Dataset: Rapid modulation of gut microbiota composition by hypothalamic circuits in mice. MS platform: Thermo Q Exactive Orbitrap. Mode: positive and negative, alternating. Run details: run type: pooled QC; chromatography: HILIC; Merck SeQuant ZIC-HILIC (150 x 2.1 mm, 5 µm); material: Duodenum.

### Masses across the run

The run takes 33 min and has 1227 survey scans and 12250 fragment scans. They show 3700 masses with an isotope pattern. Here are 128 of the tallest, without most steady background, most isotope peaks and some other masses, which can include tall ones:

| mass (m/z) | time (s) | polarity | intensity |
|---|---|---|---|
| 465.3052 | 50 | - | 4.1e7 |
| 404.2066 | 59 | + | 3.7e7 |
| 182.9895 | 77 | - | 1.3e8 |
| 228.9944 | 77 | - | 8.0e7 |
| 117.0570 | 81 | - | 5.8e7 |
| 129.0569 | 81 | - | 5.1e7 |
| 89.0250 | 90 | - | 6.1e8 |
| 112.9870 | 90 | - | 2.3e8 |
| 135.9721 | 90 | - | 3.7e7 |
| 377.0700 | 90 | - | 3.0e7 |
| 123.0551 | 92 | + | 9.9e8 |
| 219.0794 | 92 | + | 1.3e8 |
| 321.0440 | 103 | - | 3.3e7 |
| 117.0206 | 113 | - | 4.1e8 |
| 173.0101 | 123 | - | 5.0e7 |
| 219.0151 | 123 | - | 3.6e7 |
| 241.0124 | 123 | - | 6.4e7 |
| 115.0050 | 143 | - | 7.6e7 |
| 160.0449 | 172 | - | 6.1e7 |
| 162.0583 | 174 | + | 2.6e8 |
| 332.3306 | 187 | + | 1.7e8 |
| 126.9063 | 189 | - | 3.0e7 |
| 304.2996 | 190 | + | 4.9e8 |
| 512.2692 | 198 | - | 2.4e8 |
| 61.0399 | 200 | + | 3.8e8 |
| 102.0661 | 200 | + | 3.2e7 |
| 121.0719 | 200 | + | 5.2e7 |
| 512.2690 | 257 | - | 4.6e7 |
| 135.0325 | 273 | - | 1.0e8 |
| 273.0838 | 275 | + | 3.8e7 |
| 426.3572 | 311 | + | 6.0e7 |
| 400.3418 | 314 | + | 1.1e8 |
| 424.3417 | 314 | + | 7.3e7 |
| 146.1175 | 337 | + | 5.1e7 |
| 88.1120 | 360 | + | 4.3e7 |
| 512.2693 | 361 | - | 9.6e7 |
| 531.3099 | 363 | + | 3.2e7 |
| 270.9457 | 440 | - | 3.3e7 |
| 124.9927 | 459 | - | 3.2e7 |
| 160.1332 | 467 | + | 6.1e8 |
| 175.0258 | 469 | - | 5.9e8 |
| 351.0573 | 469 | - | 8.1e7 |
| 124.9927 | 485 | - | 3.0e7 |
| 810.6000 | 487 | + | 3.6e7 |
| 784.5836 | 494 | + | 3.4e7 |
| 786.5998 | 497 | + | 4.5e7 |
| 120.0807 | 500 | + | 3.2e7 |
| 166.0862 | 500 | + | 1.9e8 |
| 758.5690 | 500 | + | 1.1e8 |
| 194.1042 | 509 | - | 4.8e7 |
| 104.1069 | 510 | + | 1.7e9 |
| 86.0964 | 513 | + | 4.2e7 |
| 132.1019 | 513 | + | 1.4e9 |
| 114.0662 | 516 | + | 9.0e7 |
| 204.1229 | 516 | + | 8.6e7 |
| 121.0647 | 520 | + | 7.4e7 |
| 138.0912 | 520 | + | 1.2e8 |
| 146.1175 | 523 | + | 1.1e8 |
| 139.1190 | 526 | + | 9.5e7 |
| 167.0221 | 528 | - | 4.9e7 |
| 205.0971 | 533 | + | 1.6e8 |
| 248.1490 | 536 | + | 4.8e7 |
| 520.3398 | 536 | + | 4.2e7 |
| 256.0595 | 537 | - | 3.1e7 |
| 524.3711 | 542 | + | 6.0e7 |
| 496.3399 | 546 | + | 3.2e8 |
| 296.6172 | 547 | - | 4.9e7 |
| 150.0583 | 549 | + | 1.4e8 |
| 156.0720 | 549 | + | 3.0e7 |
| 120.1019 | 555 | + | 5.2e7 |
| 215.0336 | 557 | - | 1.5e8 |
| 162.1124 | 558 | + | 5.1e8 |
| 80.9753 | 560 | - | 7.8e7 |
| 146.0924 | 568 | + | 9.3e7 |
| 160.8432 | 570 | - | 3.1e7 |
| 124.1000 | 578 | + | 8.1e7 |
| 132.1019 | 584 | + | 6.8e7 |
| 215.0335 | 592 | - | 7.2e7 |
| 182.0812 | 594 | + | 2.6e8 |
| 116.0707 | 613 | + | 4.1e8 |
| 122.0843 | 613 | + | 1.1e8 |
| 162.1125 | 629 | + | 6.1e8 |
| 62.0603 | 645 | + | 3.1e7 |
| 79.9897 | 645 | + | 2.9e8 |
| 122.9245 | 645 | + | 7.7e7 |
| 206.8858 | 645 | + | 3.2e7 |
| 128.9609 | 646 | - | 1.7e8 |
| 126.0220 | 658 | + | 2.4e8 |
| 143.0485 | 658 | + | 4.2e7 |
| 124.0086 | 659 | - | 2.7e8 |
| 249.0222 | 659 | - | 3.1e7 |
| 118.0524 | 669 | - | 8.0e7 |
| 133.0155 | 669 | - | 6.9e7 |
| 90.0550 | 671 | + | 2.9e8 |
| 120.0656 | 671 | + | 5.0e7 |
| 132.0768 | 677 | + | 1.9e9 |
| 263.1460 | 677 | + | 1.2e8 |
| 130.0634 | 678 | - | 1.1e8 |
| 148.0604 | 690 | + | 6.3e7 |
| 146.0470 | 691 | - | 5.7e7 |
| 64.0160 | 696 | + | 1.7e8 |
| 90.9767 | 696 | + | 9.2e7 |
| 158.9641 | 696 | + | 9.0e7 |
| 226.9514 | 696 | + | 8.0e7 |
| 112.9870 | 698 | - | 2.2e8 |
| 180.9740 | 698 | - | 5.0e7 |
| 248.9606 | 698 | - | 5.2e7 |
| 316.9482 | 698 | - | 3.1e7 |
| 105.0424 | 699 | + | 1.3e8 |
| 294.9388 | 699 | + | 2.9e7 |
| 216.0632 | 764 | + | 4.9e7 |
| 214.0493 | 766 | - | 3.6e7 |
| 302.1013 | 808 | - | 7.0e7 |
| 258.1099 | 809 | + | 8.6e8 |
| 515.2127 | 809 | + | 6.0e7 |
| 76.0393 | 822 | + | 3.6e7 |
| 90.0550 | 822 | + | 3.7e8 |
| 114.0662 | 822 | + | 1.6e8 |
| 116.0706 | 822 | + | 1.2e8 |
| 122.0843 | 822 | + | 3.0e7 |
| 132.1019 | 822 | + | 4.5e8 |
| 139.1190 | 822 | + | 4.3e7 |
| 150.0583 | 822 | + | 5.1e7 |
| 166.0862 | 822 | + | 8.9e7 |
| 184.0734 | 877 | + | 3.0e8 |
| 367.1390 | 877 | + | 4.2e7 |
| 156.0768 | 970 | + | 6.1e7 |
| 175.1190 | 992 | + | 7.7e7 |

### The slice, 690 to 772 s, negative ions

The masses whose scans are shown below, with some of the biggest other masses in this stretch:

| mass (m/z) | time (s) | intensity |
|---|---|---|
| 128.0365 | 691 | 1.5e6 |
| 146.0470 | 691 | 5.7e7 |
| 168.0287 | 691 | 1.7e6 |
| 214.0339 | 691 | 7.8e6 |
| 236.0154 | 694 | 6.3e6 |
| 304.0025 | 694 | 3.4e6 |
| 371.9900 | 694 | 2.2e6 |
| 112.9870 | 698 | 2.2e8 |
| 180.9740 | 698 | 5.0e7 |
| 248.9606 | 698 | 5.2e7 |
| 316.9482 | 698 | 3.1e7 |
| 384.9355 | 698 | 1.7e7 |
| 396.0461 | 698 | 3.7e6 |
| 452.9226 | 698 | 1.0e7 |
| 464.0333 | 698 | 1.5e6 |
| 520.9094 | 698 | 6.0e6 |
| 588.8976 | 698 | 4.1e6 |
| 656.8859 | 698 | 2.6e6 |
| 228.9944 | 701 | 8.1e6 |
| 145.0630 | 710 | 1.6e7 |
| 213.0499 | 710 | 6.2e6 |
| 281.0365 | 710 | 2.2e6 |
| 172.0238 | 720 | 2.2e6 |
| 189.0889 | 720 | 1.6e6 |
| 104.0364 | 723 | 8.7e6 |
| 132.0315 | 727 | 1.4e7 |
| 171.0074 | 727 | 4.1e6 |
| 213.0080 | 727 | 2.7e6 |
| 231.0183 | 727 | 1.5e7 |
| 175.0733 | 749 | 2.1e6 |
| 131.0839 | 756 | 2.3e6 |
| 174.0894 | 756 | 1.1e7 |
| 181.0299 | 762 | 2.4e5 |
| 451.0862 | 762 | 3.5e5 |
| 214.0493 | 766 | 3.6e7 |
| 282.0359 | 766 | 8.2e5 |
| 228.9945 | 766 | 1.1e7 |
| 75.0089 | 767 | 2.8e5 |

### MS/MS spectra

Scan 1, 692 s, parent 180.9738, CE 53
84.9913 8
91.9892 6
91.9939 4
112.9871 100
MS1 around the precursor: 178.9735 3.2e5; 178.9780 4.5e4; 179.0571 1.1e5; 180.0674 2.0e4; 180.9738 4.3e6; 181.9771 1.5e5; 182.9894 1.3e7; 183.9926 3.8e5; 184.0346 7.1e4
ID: Likely inorganic or metal-containing ion.

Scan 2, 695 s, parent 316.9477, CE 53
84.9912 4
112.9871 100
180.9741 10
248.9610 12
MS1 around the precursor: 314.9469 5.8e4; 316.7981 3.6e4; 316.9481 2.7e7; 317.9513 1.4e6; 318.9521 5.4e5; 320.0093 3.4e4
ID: Probably not a sample metabolite as such: salt cluster ion, C5HO6F6Na2-.

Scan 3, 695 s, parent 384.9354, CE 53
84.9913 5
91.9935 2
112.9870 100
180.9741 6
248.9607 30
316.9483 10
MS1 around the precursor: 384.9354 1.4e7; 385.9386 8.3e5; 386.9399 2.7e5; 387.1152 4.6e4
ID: Probably not a sample metabolite as such: salt cluster ion, C6O6F9Na2-.

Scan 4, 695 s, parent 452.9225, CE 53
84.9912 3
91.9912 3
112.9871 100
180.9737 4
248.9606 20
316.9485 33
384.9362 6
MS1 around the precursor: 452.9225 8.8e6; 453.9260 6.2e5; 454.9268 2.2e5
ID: Likely inorganic or metal-containing ion.

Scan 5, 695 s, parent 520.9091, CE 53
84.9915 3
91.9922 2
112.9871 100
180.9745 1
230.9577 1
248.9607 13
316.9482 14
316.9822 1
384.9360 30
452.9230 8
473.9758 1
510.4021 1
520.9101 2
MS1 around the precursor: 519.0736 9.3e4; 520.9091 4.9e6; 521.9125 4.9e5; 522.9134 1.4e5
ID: Likely inorganic or metal-containing ion.

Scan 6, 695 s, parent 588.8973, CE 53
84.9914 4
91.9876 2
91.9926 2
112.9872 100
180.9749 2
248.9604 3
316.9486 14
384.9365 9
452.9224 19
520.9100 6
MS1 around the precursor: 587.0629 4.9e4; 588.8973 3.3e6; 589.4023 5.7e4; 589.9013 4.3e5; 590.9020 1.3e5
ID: Likely inorganic or metal-containing ion.

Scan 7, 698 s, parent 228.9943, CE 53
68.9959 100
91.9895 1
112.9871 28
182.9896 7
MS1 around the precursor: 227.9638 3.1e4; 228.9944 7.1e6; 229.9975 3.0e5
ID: Ion formula probably C4H3F6O4-.
Fragment ions: 68.9959: CF3- loss of C3H3F3O4 | 182.9896: C3HF6O2- loss of CH2O2

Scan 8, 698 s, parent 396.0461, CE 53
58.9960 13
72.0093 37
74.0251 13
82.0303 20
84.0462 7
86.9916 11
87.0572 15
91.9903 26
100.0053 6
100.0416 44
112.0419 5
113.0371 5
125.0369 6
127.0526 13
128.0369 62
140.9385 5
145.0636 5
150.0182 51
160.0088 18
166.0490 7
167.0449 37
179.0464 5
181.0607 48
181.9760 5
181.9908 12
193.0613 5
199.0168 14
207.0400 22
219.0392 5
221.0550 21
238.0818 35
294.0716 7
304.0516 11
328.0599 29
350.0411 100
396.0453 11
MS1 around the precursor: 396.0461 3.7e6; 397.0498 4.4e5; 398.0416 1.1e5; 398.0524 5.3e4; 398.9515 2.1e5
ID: Probably not a sample metabolite as such: magnesium adduct ion, MgC14H15N3O7Cl-.

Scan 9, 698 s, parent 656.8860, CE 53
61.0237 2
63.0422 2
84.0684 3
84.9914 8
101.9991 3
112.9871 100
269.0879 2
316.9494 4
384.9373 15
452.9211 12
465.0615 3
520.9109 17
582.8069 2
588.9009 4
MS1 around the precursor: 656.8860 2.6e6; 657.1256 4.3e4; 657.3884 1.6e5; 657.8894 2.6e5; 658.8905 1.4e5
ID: Likely inorganic or metal-containing ion.

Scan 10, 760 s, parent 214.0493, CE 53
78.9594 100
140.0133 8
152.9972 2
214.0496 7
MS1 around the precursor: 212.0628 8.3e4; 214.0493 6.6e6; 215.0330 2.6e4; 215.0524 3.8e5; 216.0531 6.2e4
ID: Likely glycerol-3-phosphoethanolamine, NCCOP(=O)(O)OCC(O)CO (C5H14NO6P, [M-H]-).
Candidates for C5H14NO6P [M-H]-, with the chance of each: glycerol-3-phosphoethanolamine, NCCOP(=O)(O)OCC(O)CO (0.77) | NCCOP(=O)(O)OC(CO)CO (in silico) (0.03) | other (0.20)
Fragment ions: 78.9594: O3P- metaphosphate | 214.0496: precursor

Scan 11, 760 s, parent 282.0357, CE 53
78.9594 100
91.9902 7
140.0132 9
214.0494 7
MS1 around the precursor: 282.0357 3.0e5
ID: Elutes with scan 10, and together they fit one molecule, C5H14NO6P, as [M-H]- there and [M-H+HCOONa]- here. Tentatively glycerol-3-phosphoethanolamine, NCCOP(=O)(O)OCC(O)CO (C5H14NO6P, [M-H+HCOONa]-). This ion alone may not settle the call.
Fragment ions: 78.9594: O3P- | 214.0494: C5H13NO6P- loss of CHNaO2

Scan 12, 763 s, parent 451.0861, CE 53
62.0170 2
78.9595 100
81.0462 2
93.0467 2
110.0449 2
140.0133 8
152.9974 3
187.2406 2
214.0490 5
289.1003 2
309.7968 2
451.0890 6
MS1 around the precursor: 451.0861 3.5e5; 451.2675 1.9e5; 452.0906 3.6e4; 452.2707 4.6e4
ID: Elutes with scan 10, and the two masses fit one molecule, C5H14NO6P, as [M-H]- there and [2M+Na-2H]- here. That would make the ion C10H26N2NaO12P2-.
Fragment ions: 78.9595: O3P- | 451.0890: precursor

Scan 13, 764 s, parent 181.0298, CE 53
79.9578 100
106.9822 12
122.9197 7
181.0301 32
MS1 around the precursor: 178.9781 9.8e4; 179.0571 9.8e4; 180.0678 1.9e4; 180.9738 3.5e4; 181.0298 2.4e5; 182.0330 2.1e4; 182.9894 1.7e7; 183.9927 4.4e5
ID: [M-H]- of C4H10N2O4S; a weak lead is NC(=O)CNCCS(=O)(=O)O or something close to it.
Candidates for C4H10N2O4S [M-H]-, with the chance of each: NC(=O)CNCCS(=O)(=O)O (0.41) | 2-[(2-aminoacetyl)amino]ethanesulfonic acid, NCC(=O)NCCS(=O)(=O)O (0.04) | other (0.55)

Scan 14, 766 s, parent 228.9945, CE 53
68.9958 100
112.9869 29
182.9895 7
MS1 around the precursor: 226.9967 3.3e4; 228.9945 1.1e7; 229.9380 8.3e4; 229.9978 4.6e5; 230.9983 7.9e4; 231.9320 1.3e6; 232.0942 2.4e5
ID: Ion formula probably C4H3F6O4-.
Fragment ions: 68.9958: CF3- loss of C3H3F3O4 | 182.9895: C3HF6O2- loss of CH2O2

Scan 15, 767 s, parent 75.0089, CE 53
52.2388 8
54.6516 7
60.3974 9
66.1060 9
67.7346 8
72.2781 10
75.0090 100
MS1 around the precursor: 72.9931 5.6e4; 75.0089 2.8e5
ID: Ion formula probably C2H3O3-. Possibly formed in the source.

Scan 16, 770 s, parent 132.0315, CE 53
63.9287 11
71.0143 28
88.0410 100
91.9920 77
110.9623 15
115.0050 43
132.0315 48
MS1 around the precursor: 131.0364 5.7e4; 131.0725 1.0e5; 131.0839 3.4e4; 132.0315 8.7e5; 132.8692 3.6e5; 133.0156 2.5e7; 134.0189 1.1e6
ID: Losses from the precursor: NH3 to 115.0050, CO2 to 88.0410. Fragments with one fitting formula: 71.0143 C3H3O2-. No confident formula. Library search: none.

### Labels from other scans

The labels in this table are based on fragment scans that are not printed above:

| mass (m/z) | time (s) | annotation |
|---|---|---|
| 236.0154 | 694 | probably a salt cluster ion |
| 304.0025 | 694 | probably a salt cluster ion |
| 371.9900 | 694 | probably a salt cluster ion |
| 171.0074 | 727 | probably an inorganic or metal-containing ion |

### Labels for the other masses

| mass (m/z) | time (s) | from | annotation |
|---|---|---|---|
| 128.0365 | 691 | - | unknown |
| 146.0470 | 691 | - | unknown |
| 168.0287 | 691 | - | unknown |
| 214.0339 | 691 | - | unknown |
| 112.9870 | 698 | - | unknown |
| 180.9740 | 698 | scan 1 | probably an inorganic or metal-containing ion |
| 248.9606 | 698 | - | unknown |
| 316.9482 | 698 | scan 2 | probably a salt cluster ion |
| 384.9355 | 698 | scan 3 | probably a salt cluster ion |
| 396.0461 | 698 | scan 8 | probably a magnesium adduct ion |
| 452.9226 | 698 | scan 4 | probably an inorganic or metal-containing ion |
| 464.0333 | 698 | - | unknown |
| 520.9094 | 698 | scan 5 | probably an inorganic or metal-containing ion |
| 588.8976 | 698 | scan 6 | probably an inorganic or metal-containing ion |
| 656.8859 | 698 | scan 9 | probably an inorganic or metal-containing ion |
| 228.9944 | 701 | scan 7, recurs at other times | tentatively C4H3F6O4- (perhaps background, or a peak's tail) |
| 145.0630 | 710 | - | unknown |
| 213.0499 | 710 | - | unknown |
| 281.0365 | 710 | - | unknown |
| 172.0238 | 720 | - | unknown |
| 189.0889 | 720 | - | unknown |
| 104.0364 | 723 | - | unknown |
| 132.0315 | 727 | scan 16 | unknown |
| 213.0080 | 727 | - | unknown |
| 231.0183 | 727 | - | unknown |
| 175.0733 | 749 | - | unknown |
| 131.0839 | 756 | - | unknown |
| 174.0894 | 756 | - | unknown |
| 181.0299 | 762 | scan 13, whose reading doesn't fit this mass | unknown |
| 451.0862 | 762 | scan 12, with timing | probably [2M+Na-2H]- of the molecule that gives 214.0493 (likely glycerol-3-phosphoethanolamine) |
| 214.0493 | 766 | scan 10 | likely glycerol-3-phosphoethanolamine, C5H14NO6P [M-H]- |
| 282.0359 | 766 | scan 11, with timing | probably [M-H+HCOONa]- of the molecule that gives 214.0493 (likely glycerol-3-phosphoethanolamine) |
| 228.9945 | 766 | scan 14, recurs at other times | tentatively C4H3F6O4- (perhaps background, or a peak's tail) |
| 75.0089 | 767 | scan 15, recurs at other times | tentatively C2H3O3- (perhaps background, or a peak's tail) |

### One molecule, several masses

- At 766 s, 3 masses probably come from one molecule, likely glycerol-3-phosphoethanolamine (C5H14NO6P): 214.0493 [M-H]-, 282.0359 [M-H+HCOONa]- and 451.0862 [2M+Na-2H]-.